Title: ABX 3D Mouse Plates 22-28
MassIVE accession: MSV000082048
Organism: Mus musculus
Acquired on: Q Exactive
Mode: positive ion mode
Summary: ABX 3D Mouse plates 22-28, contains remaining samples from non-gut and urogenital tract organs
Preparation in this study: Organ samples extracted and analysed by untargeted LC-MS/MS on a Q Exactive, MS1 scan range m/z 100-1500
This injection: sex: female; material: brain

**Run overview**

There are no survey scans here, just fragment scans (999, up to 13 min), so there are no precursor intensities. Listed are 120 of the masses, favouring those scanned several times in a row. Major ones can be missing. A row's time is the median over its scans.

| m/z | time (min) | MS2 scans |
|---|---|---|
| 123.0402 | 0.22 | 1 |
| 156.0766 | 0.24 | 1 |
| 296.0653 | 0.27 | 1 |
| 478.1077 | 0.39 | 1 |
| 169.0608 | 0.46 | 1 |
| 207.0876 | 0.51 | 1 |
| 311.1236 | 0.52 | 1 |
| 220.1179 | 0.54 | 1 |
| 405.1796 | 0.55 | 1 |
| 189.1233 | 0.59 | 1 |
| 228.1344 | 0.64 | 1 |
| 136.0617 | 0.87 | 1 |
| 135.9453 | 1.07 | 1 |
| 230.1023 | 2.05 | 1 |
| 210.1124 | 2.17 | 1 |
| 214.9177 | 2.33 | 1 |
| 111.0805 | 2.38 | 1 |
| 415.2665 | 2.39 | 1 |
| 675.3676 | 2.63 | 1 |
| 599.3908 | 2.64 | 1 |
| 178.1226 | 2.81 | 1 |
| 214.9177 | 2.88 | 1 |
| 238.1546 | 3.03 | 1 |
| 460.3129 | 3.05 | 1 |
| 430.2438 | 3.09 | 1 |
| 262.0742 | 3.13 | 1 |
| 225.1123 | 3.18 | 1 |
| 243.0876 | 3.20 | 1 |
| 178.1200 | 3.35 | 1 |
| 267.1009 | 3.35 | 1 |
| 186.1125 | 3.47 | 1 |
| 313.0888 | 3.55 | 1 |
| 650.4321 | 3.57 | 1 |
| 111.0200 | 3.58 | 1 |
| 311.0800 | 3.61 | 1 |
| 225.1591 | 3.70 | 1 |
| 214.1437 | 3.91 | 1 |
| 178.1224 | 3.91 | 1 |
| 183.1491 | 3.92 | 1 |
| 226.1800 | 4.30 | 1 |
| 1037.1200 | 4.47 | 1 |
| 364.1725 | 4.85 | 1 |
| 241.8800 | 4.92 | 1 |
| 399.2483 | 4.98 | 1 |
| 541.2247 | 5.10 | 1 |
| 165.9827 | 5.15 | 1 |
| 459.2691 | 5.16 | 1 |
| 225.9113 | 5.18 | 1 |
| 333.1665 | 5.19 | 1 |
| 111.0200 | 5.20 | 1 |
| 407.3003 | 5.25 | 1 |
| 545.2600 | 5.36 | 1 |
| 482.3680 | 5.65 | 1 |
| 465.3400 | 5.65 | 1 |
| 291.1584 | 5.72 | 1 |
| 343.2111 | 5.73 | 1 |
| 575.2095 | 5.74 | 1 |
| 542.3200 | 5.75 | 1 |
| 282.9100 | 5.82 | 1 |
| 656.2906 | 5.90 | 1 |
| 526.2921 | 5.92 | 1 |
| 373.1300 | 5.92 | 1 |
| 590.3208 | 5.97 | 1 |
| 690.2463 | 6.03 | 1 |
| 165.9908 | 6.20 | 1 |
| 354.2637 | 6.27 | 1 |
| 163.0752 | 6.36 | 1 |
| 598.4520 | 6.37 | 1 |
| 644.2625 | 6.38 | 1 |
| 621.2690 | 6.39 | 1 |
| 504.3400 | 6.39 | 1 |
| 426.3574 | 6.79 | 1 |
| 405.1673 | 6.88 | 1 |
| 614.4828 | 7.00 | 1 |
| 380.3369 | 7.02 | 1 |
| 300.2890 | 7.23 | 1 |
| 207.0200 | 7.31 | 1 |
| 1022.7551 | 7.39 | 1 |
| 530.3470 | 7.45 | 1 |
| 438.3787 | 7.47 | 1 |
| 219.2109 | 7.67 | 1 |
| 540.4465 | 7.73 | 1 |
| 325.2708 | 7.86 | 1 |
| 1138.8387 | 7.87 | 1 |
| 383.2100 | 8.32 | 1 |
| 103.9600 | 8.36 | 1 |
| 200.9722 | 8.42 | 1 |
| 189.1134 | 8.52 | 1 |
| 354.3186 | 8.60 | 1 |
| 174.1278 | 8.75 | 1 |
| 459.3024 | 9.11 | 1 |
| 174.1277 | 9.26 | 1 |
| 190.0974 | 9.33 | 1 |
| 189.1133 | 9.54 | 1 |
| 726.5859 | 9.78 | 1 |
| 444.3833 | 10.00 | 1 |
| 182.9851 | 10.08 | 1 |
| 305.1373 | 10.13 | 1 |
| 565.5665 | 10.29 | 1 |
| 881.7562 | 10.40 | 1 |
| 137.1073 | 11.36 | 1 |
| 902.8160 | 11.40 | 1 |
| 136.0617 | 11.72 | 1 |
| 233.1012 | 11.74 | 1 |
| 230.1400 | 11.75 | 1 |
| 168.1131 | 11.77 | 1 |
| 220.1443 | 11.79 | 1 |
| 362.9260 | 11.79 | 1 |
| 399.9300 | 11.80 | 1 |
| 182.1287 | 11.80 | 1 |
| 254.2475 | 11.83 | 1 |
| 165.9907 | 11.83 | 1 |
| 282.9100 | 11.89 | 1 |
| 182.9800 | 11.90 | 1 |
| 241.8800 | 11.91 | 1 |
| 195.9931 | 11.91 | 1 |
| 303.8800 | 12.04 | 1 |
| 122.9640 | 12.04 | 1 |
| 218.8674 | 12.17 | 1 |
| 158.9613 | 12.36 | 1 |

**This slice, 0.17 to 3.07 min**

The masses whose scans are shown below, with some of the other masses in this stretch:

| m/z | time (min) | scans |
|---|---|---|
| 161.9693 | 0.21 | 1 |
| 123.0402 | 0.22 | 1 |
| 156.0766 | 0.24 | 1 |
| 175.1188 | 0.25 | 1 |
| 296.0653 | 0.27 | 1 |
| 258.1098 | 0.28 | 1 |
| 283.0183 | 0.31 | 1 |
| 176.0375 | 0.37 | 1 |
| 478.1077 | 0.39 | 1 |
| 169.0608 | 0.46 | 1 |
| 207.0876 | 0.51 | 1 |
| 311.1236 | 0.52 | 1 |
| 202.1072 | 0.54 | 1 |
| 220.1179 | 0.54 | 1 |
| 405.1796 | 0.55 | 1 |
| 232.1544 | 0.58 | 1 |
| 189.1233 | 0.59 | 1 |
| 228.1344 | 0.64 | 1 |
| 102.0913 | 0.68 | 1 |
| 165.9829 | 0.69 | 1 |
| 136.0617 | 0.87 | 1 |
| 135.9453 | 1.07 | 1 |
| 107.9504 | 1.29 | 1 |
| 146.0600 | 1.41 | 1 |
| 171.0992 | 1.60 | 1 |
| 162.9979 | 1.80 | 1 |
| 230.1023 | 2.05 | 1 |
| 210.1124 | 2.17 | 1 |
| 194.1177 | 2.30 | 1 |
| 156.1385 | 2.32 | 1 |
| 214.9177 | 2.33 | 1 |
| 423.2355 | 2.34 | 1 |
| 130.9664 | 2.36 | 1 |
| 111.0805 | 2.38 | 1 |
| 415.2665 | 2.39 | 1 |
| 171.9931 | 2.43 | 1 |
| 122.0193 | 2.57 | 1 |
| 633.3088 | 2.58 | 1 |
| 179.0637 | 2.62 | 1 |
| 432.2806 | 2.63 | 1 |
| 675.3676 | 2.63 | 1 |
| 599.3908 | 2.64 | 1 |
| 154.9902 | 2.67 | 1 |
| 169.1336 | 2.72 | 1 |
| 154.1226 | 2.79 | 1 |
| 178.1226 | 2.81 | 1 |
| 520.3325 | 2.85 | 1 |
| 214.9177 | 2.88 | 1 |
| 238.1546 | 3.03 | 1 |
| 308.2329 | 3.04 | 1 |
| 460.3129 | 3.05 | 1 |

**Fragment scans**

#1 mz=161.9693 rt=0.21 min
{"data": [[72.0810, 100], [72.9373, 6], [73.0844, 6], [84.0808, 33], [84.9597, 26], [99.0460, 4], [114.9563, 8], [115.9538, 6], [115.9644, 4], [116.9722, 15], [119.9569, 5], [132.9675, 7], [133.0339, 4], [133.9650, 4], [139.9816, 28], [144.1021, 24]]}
Likely inorganic or metal-containing ion. A better scan would help confirm this. Estimated probability 0.68.

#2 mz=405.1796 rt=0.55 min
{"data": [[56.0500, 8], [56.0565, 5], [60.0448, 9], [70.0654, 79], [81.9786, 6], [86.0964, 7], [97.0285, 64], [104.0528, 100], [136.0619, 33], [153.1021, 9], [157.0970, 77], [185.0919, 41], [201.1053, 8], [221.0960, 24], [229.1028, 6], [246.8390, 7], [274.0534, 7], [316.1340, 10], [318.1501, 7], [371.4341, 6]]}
Assigned ions: 157.0970 C7H13N2O2+, 104.0528 C4H10NS+, 97.0285 C5H5O2+, 70.0654 C4H8N+. Likely formula C16H28N4O6S ([M+H]+, ion C16H29N4O6S+). Estimated probability 0.99. Class: Polypeptides.
Structure candidates for C16H28N4O6S [M+H]+, most likely first:
CSCCC(NC(=O)C1CCCN1C(=O)C(N)CO)C(=O)NC(C)C(=O)O (in silico) 0.22
none of these 0.78

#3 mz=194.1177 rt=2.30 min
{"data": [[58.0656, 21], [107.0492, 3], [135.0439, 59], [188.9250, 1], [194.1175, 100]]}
Precursor loses C3H9N to 135.0439. Fragment formulas: 135.0439 C8H7O2+, 107.0492 C7H7O+, 58.0656 C3H8N+. [M]+ of C11H16NO2; best candidate, uncertain: (4-carboxyphenyl)methyl-trimethylazanium, C[N+](C)(C)Cc1ccc(C(=O)O)cc1. Estimated probability 0.58.
Structure candidates for C11H16NO2 [M]+, most likely first:
(4-carboxyphenyl)methyl-trimethylazanium, C[N+](C)(C)Cc1ccc(C(=O)O)cc1 0.58
(3-carboxyphenyl)methyl-trimethylazanium, C[N+](C)(C)Cc1cccc(C(=O)O)c1 0.06
none of these 0.36

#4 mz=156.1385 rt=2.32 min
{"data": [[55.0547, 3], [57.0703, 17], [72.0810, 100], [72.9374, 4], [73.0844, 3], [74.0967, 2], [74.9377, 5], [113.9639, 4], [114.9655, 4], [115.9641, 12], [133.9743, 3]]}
Fragments: 72.0810 C4H10N+, 57.0703 C4H9+. Likely formula C9H17NO ([M+H]+, ion C9H18NO+). Estimated probability 0.85.

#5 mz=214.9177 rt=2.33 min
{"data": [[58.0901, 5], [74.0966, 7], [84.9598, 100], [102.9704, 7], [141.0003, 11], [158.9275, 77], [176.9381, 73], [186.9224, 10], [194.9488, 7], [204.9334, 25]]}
Likely inorganic or metal-containing ion. Estimated probability 0.80.

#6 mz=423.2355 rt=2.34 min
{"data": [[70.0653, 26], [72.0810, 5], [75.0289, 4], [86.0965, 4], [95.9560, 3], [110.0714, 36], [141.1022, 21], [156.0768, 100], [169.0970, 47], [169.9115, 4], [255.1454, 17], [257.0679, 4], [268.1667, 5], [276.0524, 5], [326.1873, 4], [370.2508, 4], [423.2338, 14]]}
Fragments: 255.1454 C11H19N4O3+, 169.0970 C8H13N2O2+, 156.0768 C6H10N3O2+, 141.1022 C7H13N2O+, 110.0714 C5H8N3+, 70.0653 C4H8N+. Likely formula C19H30N6O5 ([M+H]+, ion C19H31N6O5+). Estimated probability 0.87. Class: Polypeptides.
Structure candidates for C19H30N6O5 [M+H]+, most likely first:
CC(NC(=O)C1CCCN1)C(=O)NC(C(=O)NC(Cc1cnc[nH]1)C(=O)O)C(C)C (in silico) 0.13
CC(N)C(=O)N1CCCC1C(=O)NC(C(=O)NC(Cc1cnc[nH]1)C(=O)O)C(C)C (in silico) 0.08
none of these 0.79

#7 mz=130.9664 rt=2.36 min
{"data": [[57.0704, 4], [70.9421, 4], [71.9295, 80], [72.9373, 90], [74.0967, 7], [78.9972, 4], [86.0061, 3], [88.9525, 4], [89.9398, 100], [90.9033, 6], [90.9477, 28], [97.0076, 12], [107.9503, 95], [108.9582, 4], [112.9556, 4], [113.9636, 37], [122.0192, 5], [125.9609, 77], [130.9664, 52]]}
Reads as iron adduct ion (FeC2H5NO2+). Estimated probability 0.97.

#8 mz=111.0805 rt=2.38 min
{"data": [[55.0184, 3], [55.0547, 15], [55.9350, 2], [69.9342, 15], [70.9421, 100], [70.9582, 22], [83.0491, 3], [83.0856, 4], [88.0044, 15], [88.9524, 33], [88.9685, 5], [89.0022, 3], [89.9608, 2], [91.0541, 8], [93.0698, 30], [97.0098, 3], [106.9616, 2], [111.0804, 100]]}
Precursor loses H2O to 93.0698. Assigned ions: 93.0698 C7H9+, 55.0547 C4H7+. Best ion formula, uncertain: C7H11O+. Some main peaks are unassigned, so the spectrum may be mixed.

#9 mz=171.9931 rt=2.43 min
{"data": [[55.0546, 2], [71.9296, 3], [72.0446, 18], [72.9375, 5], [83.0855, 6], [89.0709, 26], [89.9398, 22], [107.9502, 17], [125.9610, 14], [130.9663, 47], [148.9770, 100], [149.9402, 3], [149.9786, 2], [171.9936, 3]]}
Likely inorganic or metal-containing ion. Estimated probability 0.80.

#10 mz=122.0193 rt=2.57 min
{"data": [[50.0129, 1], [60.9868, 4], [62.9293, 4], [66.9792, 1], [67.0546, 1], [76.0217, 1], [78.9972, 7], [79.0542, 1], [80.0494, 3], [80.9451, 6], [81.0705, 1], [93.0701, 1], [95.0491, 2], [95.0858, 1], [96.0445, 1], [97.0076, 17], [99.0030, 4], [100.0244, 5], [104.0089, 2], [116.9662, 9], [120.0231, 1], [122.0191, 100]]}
Precursor loses H2O to 104.0089. Formula: undetermined. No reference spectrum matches.

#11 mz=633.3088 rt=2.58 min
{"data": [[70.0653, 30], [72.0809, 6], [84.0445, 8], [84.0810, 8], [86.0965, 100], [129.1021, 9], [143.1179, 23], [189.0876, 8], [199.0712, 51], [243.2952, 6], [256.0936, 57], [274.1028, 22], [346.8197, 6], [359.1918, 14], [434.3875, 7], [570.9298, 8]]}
Fragments: 256.0936 C10H14N3O5+, 86.0965 C5H12N+. Best ion formula, uncertain: C26H45N6O12+. Estimated probability 0.59.

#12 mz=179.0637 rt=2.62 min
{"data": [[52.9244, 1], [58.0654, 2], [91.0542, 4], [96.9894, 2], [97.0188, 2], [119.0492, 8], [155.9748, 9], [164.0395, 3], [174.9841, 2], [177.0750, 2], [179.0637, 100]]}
Small ions: 91.0542 C7H7+. Possible markers: 91.0542 (benzyl or tropylium). Formula: undetermined. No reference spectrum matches.

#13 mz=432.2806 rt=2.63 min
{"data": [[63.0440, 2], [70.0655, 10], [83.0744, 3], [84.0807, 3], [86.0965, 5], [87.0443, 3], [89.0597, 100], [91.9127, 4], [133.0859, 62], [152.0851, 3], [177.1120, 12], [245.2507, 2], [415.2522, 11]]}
Assigned ions: 415.2522 C18H39O10+, 177.1120 C8H17O4+, 133.0859 C6H13O3+, 89.0597 C4H9O2+. Likely Nonaethylene glycol, OCCOCCOCCOCCOCCOCCOCCOCCOCCO (C18H38O10, [M+NH4]+). Estimated probability 0.86. Class: Organooxygen compounds.
Structure candidates for C18H38O10 [M+NH4]+, most likely first:
Nonaethylene glycol, OCCOCCOCCOCCOCCOCCOCCOCCOCCO 0.86
none of these 0.14

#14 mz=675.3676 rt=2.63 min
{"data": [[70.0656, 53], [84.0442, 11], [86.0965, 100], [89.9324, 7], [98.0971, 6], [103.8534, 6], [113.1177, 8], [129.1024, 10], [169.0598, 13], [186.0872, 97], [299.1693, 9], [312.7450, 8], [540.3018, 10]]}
Small ions: 129.1024 C6H13N2O+, 86.0965 C5H12N+, 84.0442 C4H6NO+, 70.0656 C4H8N+. Possible markers: 86.0965 (leucine or isoleucine immonium), 70.0656 (proline immonium). Formula: undetermined. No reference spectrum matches.

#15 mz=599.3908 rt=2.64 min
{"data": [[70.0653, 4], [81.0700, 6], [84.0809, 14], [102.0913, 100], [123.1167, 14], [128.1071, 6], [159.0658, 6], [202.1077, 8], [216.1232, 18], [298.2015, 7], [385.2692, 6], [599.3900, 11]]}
Small ions: 128.1071 C7H14NO+, 123.1167 C9H15+, 102.0913 C5H12NO+, 84.0809 C5H10N+, 81.0700 C6H9+. Formula candidates: C31H55N2O9+ 0.19. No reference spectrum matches.

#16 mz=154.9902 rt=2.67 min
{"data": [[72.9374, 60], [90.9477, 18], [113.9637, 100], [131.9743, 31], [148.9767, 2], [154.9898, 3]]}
Likely inorganic or metal-containing ion. Estimated probability 0.80.

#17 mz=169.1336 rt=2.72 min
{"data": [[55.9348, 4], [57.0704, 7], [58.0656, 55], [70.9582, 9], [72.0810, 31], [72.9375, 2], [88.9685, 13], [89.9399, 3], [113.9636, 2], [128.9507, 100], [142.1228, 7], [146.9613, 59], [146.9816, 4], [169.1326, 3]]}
Best ion formula, uncertain: C9H17N2O+. Another ion of the same compound would help confirm this. Some main peaks are unassigned, so the spectrum may be mixed.

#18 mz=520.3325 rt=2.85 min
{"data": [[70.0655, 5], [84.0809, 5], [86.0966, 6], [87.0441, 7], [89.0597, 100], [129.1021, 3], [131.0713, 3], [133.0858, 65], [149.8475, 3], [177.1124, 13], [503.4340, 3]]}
Assigned ions: 177.1124 C8H17O4+, 133.0858 C6H13O3+, 89.0597 C4H9O2+, 87.0441 C4H7O2+. Ion formula C22H50NO12+; adduct and structure open. Estimated probability 0.98. Class: Organooxygen compounds.

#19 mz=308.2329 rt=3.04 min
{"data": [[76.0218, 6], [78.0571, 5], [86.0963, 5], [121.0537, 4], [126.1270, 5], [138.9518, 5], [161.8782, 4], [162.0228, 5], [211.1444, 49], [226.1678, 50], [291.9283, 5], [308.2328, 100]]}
Ion formula C17H30N3O2+; adduct and structure open. Another ion of the same compound would help confirm this. Estimated probability 0.91.

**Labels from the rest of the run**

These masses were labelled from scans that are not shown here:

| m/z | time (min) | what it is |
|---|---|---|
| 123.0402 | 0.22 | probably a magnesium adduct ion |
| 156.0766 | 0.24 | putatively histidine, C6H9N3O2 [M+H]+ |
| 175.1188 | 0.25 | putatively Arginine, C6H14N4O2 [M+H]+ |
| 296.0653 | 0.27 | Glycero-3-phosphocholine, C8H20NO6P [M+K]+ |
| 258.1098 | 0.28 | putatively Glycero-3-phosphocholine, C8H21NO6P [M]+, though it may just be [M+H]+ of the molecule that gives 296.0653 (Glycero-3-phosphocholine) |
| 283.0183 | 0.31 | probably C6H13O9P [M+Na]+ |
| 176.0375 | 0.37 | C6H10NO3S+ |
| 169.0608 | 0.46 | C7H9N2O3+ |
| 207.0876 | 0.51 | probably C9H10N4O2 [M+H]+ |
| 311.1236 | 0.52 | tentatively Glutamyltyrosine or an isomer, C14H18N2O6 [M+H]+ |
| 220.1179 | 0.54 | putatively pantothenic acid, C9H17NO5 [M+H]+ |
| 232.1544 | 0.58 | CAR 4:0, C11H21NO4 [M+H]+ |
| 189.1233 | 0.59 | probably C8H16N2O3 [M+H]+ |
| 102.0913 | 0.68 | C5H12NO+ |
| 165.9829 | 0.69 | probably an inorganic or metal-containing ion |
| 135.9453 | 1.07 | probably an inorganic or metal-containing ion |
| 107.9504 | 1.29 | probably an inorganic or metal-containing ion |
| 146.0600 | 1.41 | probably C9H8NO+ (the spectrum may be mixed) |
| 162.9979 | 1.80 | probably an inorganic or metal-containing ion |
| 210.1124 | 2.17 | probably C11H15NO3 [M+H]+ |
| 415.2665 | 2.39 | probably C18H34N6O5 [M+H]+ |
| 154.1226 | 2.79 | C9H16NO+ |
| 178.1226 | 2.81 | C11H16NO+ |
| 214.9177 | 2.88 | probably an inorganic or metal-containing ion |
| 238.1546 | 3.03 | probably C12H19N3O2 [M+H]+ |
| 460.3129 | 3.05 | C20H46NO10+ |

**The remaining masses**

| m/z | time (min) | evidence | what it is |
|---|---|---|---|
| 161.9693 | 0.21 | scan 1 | probably an inorganic or metal-containing ion |
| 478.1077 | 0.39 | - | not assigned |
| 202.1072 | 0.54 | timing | probably [M+H-H2O]+ of the molecule that gives 220.1179 (putatively pantothenic acid) |
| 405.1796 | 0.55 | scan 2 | probably C16H28N4O6S [M+H]+ |
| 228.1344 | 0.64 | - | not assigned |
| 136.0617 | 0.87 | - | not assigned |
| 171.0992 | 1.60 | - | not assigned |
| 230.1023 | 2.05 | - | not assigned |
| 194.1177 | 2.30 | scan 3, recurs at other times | tentatively (4-carboxyphenyl)methyl-trimethylazanium, C11H16NO2 [M]+, usually a lab contaminant (perhaps background, or a peak's tail) |
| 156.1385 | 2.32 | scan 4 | probably C9H17NO [M+H]+ |
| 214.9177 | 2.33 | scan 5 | probably an inorganic or metal-containing ion |
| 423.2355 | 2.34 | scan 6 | probably C19H30N6O5 [M+H]+ |
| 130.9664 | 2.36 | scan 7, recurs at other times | probably an iron adduct ion (perhaps background, or a peak's tail) |
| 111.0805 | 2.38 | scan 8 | tentatively C7H11O+ (the spectrum may be mixed) |
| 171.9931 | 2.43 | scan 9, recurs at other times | probably an inorganic or metal-containing ion (perhaps background, or a peak's tail) |
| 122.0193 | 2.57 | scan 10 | not assigned |
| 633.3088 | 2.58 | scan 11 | tentatively C26H45N6O12+ |
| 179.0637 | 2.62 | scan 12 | not assigned |
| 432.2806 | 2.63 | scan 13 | likely Nonaethylene glycol, C18H38O10 [M+NH4]+, usually a lab contaminant |
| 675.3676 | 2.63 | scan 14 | not assigned |
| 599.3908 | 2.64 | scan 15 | not assigned |
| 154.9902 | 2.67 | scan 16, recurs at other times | probably an inorganic or metal-containing ion (perhaps background, or a peak's tail) |
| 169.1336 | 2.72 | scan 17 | tentatively C9H17N2O+ (the spectrum may be mixed) |
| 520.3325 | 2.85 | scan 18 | C22H50NO12+ |
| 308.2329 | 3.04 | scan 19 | probably C17H30N3O2+ |

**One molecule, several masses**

- At 0.54 min, 2 masses probably come from one molecule, putatively pantothenic acid (C9H17NO5): 220.1179 [M+H]+ and 202.1072 [M+H-H2O]+.